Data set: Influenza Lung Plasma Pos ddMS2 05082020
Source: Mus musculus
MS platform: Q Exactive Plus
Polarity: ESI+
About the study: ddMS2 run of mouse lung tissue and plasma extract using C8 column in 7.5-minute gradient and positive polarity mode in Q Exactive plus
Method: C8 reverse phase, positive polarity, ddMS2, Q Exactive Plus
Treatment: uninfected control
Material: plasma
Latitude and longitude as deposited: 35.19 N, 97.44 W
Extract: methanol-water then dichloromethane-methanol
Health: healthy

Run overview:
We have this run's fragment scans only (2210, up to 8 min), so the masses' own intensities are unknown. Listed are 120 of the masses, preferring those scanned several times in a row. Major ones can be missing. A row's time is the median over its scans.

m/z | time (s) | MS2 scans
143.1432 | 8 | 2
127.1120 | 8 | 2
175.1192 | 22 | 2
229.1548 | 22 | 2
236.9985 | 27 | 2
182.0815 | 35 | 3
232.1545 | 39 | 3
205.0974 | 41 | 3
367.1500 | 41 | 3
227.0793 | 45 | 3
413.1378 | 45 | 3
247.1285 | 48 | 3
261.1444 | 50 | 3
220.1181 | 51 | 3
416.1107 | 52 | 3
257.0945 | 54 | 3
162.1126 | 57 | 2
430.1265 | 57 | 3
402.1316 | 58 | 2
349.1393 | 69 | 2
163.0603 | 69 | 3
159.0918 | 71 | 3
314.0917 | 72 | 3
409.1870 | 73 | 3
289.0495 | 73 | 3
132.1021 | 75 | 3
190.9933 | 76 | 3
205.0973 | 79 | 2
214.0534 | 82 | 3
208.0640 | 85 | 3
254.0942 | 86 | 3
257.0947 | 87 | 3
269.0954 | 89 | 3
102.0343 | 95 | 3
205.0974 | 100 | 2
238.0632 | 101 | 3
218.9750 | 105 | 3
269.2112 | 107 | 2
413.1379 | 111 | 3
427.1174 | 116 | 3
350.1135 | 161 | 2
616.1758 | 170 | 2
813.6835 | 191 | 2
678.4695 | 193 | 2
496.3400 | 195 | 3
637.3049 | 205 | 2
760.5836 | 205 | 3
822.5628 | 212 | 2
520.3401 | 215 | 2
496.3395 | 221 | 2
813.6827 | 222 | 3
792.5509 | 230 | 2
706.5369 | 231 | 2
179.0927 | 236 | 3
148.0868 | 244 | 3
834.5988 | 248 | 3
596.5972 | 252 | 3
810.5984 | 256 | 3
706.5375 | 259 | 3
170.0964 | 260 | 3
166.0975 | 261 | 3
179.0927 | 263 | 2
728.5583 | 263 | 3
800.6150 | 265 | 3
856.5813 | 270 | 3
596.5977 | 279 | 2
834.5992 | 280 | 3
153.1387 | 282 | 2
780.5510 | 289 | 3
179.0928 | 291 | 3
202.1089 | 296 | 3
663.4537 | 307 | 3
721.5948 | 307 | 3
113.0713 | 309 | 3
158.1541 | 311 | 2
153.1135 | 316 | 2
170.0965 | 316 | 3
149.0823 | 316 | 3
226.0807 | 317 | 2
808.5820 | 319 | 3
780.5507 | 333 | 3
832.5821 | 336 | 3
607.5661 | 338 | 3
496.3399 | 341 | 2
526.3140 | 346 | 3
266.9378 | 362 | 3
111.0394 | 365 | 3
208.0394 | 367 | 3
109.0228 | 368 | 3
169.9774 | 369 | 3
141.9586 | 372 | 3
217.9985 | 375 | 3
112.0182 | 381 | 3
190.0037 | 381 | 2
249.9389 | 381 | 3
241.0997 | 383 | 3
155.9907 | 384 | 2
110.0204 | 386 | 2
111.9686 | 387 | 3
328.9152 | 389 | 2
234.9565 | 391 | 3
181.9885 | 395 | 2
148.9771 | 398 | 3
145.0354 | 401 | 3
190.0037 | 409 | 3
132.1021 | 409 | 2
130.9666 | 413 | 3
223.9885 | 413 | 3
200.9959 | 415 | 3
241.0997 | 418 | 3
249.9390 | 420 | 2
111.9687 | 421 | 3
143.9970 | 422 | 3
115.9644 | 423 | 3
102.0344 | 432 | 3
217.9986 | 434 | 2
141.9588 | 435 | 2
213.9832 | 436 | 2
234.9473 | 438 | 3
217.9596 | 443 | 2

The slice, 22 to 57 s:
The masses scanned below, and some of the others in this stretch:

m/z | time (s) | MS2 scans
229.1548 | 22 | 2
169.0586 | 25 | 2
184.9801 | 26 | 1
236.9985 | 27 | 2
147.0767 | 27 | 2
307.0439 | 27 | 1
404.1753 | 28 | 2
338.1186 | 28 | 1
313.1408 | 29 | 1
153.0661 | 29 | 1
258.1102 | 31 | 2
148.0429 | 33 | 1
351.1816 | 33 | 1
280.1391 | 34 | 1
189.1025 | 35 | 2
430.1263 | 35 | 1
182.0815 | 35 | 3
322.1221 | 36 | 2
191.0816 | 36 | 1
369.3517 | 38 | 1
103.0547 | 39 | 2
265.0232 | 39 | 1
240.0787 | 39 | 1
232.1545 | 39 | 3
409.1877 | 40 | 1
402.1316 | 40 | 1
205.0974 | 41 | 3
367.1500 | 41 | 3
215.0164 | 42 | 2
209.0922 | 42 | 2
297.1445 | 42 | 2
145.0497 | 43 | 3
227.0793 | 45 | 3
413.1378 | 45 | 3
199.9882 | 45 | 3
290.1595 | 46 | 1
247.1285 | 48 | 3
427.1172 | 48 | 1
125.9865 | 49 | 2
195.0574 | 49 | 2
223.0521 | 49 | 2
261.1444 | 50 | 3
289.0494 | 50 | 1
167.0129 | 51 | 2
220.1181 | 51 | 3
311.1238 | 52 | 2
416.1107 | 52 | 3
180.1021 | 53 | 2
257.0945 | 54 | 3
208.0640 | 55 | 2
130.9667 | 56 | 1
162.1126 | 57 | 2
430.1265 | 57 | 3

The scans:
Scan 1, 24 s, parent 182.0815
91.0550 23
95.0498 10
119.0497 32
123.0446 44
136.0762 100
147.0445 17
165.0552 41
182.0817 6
Peaks explained: 136.0762 C8H10NO+, 123.0446 C7H7O2+. Ion formula C9H12NO3+; adduct and structure open. Confidence 1.00. Class: Carboxylic acids and derivatives.

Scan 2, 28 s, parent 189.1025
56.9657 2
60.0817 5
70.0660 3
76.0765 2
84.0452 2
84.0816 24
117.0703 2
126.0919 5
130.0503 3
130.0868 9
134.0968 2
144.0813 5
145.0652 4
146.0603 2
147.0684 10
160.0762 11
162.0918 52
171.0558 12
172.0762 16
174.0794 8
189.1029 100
Fragments: 172.0762 C11H10NO+, 162.0918 C10H12NO+, 160.0762 C10H10NO+, 145.0652 C10H9O+, 144.0813 C10H10N+, 84.0816 C5H10N+. Ion formula C11H13N2O+; adduct and structure open. Confidence 1.00.

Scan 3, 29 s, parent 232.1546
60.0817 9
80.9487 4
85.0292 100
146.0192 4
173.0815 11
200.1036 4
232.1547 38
Lipid CAR 4:0 (C11H22NO4, [M]+), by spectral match.

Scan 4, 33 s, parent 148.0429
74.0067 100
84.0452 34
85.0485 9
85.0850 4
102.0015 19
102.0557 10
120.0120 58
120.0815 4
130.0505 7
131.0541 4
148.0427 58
Assigned product ions: 120.0120 C3H6NO2S+, 102.0015 C3H4NOS+, 84.0452 C4H6NO+, 74.0067 C2H4NS+. Ion formula C5H10NO2S+; adduct and structure open. Confidence 0.94.

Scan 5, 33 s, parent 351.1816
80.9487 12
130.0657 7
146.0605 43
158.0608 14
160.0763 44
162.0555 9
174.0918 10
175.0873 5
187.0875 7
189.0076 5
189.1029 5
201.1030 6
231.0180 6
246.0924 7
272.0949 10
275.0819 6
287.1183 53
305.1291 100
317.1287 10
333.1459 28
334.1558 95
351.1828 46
Fragment formulas: 334.1558 C20H20N3O2+, 305.1291 C19H17N2O2+. Likely formula C20H22N4O2 ([M+H]+, ion C20H23N4O2+). Confidence 0.93. Class: Indoles and derivatives.
Possible structures for C20H22N4O2 [M+H]+ (probability): 0.35 NCCc1c[nH]c2ccc(O)c(-c3c(O)ccc4[nH]cc(CCN)c34)c12; 0.08 NCCc1cn(-c2c(O)ccc3[nH]cc(CCN)c23)c2ccc(O)cc12; 0.06 NCCc1c(-c2c(O)ccc3[nH]cc(CCN)c23)[nH]c2ccc(O)cc12; 0.51 other

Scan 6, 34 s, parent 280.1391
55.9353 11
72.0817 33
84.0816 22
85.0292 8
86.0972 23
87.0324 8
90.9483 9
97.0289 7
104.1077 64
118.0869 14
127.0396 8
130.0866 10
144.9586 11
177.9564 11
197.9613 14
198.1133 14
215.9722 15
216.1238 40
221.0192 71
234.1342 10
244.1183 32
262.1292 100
Likely formula C11H21NO7 ([M+H]+, ion C11H22NO7+). Confidence 0.97.
Possible structures for C11H21NO7 [M+H]+ (probability): 0.06 N-(1-Deoxy-1-fructosyl)valine, CC(C)C(NCC1(O)OC(CO)C(O)C1O)C(=O)O; 0.06 N-(1-deoxy-fructopyranos-1-yl)-valine betaine, CC(C)C(NCC1(O)OCC(O)C(O)C1O)C(=O)O; 0.05 CC(C)C(NC(C=O)C(O)C(O)C(O)CO)C(=O)O; 0.05 CC(C)C(NCC(=O)C(O)C(O)C(O)CO)C(=O)O; 0.78 other

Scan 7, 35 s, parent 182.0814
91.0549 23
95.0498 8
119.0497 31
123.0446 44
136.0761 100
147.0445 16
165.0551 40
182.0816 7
Assigned ions: 136.0761 C8H10NO+, 123.0446 C7H7O2+. Ion formula C9H12NO3+; adduct and structure open. Confidence 1.00.

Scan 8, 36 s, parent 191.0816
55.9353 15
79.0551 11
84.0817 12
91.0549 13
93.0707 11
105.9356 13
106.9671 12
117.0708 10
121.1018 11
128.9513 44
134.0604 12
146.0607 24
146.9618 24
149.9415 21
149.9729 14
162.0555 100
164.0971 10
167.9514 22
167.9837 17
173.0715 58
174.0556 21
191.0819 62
Ion formula C10H11N2O2+; adduct and structure open. Confidence 0.95.

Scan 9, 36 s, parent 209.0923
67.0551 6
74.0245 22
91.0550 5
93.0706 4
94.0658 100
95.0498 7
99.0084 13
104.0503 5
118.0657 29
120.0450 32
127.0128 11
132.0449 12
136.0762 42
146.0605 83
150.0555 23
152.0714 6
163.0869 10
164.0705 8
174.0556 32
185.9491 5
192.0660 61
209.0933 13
The precursor loses H3N (ammonia) to 192.0660. Level 2: Kynurenine | C10H12N2O3 | [M+H]+ | Nc1ccccc1C(=O)CC(N)C(=O)O

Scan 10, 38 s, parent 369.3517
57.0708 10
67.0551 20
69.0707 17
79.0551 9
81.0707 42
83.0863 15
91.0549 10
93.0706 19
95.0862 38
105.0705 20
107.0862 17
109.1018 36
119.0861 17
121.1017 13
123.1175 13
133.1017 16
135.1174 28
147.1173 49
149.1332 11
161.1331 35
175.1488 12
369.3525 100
Ion formula C27H45+; adduct and structure open. Confidence 1.00. Class: Steroids and steroid derivatives.

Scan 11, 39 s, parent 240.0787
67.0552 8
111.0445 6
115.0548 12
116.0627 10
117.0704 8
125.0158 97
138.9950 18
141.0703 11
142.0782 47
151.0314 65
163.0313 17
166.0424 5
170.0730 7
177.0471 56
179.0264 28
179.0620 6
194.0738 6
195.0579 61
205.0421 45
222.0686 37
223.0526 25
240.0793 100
Ion formula C12H15ClNO2+; adduct and structure open. Confidence 1.00.

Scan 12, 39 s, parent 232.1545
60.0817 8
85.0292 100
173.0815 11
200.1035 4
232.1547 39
Fragments: 173.0815 C8H13O4+, 85.0292 C4H5O2+. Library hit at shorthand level: CAR 4:0 | C11H22NO4 | [M]+.

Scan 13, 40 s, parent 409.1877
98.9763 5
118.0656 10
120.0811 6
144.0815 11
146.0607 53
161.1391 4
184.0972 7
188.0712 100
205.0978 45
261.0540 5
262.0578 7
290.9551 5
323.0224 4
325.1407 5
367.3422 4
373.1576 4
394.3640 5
Ion formula C22H25N4O4+; adduct and structure open. Confidence 0.99.

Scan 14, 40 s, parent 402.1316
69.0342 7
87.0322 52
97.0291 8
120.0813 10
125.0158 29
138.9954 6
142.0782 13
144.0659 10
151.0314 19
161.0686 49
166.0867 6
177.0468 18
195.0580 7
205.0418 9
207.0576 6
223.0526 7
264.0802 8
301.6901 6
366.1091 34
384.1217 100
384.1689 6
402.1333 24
Formula only (level 4): C17H24NO8P, [M+H]+.

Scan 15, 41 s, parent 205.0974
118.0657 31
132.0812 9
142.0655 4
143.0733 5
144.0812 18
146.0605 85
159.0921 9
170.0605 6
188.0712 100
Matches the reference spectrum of Tryptophan. Formula C11H12N2O2, ion [M+H]+, structure NC(Cc1c[nH]c2ccccc12)C(=O)O. The isomer O=C(O)CNCc1c[nH]c2ccccc12 fits about as well.

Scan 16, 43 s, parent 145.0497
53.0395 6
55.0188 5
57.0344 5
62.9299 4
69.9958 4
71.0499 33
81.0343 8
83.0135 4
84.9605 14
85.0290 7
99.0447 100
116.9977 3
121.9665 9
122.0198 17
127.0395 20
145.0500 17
Ion formula C6H9O4+; adduct and structure open. Confidence 1.00.

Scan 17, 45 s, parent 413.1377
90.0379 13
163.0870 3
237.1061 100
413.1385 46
Losses from the precursor: C6H8O6 to 237.1061. Likely formula C18H24N2O7S ([M+H]+, ion C18H25N2O7S+). Confidence 0.78.
Possible structures for C18H24N2O7S [M+H]+ (probability): 0.28 Cc1cc(OC2OC(C(=O)O)C(O)C(O)C2O)cc(C)c1NC1=NCCCS1; 0.26 Cc1ccc(OC2OC(C(=O)O)C(O)C(O)C2O)c(C)c1NC1=NCCCS1; 0.46 other

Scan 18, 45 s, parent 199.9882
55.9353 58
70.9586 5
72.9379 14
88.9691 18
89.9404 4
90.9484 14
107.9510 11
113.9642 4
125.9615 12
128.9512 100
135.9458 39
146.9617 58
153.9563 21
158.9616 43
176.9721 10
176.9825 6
Likely inorganic or metal-containing ion. Confidence 0.80.

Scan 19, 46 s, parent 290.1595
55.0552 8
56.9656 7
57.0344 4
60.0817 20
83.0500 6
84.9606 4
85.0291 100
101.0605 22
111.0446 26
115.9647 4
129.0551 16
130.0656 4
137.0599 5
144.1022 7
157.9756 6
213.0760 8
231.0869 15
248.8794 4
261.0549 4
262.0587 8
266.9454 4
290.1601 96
acylcarnitine; CAR 6:1;O2; C13H23NO6; [M+H]+.

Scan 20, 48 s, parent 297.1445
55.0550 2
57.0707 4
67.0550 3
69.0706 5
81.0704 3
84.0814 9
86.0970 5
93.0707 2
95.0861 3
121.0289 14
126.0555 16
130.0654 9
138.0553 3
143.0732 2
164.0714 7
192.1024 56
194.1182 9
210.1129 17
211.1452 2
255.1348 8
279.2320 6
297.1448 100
Assigned product ions: 210.1129 C11H16NO3+, 192.1024 C11H14NO2+, 126.0555 C6H8NO2+, 121.0289 C7H5O2+. Likely formula C14H20N2O5 ([M+H]+, ion C14H21N2O5+). Confidence 0.94.
Possible structures for C14H20N2O5 [M+H]+ (probability): 0.07 CC(=O)NC(CCCCn1cc(O)c(=O)cc1C)C(=O)O (in silico); 0.05 CC(=O)NC(CCCCn1ccc(=O)c(O)c1C)C(=O)O (in silico); 0.04 CC(=O)NC(CCCCNCC(=O)c1ccco1)C(=O)O (in silico); 0.84 other

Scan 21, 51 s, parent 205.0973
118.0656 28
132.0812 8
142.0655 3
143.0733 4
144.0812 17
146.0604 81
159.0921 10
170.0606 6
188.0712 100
Neutral losses: H3N (ammonia) to 188.0712. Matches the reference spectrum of Tryptophan. Formula C11H12N2O2, ion [M+H]+, structure c1[nH]c2ccccc2c1CC(N)C(=O)O. The spectrum does not separate it from O=C(O)CNCc1c[nH]c2ccccc12.

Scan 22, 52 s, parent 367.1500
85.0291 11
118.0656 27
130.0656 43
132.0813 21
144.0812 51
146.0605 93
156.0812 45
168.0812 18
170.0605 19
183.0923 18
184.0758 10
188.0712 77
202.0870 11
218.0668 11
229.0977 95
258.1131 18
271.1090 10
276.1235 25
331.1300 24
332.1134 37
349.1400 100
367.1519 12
Losses from the precursor: 2 H2O to 331.1300. [M+H]+ of C17H22N2O7; best candidate, uncertain: 1-beta-D-Glucopyranosyl-L-tryptophan, NC(Cc1cn(C2OC(CO)C(O)C(O)C2O)c2ccccc12)C(=O)O. Confidence 0.70.
Possible structures for C17H22N2O7 [M+H]+ (probability): 0.70 1-beta-D-Glucopyranosyl-L-tryptophan, NC(Cc1cn(C2OC(CO)C(O)C(O)C2O)c2ccccc12)C(=O)O; 0.09 Tryptophan 2-C-mannoside, NC(Cc1c(C2OC(CO)C(O)C(O)C2O)[nH]c2ccccc12)C(=O)O; 0.21 other

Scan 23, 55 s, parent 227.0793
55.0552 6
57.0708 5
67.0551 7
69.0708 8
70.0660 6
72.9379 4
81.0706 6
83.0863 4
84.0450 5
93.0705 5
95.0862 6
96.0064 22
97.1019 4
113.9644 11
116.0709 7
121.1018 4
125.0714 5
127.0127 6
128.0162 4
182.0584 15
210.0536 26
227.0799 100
This mass peaks at the same time as that of scan 15, and the two masses fit one molecule, C11H12N2O2, as [M+H]+ there and [M+Na]+ here. Losses from the precursor: NH3 to 210.0536, CH3NO to 182.0584. Peaks explained: 210.0536 C11H9NNaO2+, 182.0584 C10H9NNaO+, 96.0064 C2H3NNaO2+. [M+Na]+ of C11H12N2O2, probably Tryptophan, NC(Cc1c[nH]c2ccccc12)C(=O)O. Confidence 0.75.
Possible structures for C11H12N2O2 [M+Na]+ (probability): 0.75 Tryptophan, NC(Cc1c[nH]c2ccccc12)C(=O)O; 0.25 other

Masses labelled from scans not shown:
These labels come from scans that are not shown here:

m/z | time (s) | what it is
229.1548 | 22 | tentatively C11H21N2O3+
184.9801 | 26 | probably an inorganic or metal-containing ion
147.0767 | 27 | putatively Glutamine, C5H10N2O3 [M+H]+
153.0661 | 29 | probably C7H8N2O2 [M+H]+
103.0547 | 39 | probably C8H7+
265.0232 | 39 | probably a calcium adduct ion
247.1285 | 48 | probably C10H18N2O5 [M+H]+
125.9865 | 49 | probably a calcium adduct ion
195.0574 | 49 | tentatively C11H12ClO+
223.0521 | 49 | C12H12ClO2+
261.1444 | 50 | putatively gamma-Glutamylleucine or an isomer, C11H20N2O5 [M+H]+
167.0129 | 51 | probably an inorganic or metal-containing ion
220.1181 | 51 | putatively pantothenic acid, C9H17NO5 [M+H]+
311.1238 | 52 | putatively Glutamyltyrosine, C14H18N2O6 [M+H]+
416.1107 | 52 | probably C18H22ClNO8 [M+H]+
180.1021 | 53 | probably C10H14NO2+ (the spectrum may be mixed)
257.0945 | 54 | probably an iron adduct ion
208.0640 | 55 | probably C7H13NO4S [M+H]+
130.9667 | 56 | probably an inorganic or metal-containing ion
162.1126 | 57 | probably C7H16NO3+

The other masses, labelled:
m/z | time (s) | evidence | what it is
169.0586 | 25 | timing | probably [M+Na]+ of the molecule that gives 147.0767 (putatively Glutamine)
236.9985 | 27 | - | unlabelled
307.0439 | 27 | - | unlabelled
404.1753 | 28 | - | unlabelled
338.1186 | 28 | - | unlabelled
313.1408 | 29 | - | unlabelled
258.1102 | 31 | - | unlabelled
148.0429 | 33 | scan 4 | C5H10NO2S+
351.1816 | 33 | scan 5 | probably C20H22N4O2 [M+H]+
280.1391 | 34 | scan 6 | probably C11H21NO7 [M+H]+
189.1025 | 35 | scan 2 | C11H13N2O+
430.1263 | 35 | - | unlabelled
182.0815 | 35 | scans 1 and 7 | C9H12NO3+
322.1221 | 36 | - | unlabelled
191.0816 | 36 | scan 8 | C10H11N2O2+
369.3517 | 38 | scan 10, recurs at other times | C27H45+ (perhaps background, or a peak's tail)
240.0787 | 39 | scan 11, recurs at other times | C12H15ClNO2+ (perhaps background, or a peak's tail)
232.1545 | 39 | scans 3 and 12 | putatively CAR 4:0, C11H22NO4 [M]+
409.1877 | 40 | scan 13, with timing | probably [2M+H]+ of the molecule that gives 205.0974 (putatively Tryptophan or an isomer)
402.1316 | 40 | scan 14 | probably C17H24NO8P [M+H]+
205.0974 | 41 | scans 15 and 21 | putatively Tryptophan or an isomer, C11H12N2O2 [M+H]+
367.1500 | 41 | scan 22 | tentatively 1-beta-D-Glucopyranosyl-L-tryptophan, C17H22N2O7 [M+H]+
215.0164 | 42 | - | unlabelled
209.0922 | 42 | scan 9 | putatively Kynurenine, C10H12N2O3 [M+H]+
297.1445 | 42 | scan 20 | probably C14H20N2O5 [M+H]+
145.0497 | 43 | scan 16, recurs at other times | C6H9O4+ (perhaps background, or a peak's tail)
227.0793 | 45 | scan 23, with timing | probably [M+Na]+ of the molecule that gives 205.0974 (putatively Tryptophan or an isomer)
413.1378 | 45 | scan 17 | probably C18H24N2O7S [M+H]+
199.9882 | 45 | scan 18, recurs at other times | probably an inorganic or metal-containing ion (perhaps background, or a peak's tail)
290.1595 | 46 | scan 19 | CAR 6:1;O2, C13H23NO6 [M+H]+
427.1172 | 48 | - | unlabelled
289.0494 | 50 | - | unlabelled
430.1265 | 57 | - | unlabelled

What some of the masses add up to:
- At 27 s, 2 masses probably come from one molecule, putatively Glutamine (C5H10N2O3): 147.0767 [M+H]+ and 169.0586 [M+Na]+.
- At 41 s, 3 masses probably come from one molecule, putatively Tryptophan or an isomer (C11H12N2O2): 205.0974 [M+H]+, 227.0793 [M+Na]+ and 409.1877 [2M+H]+.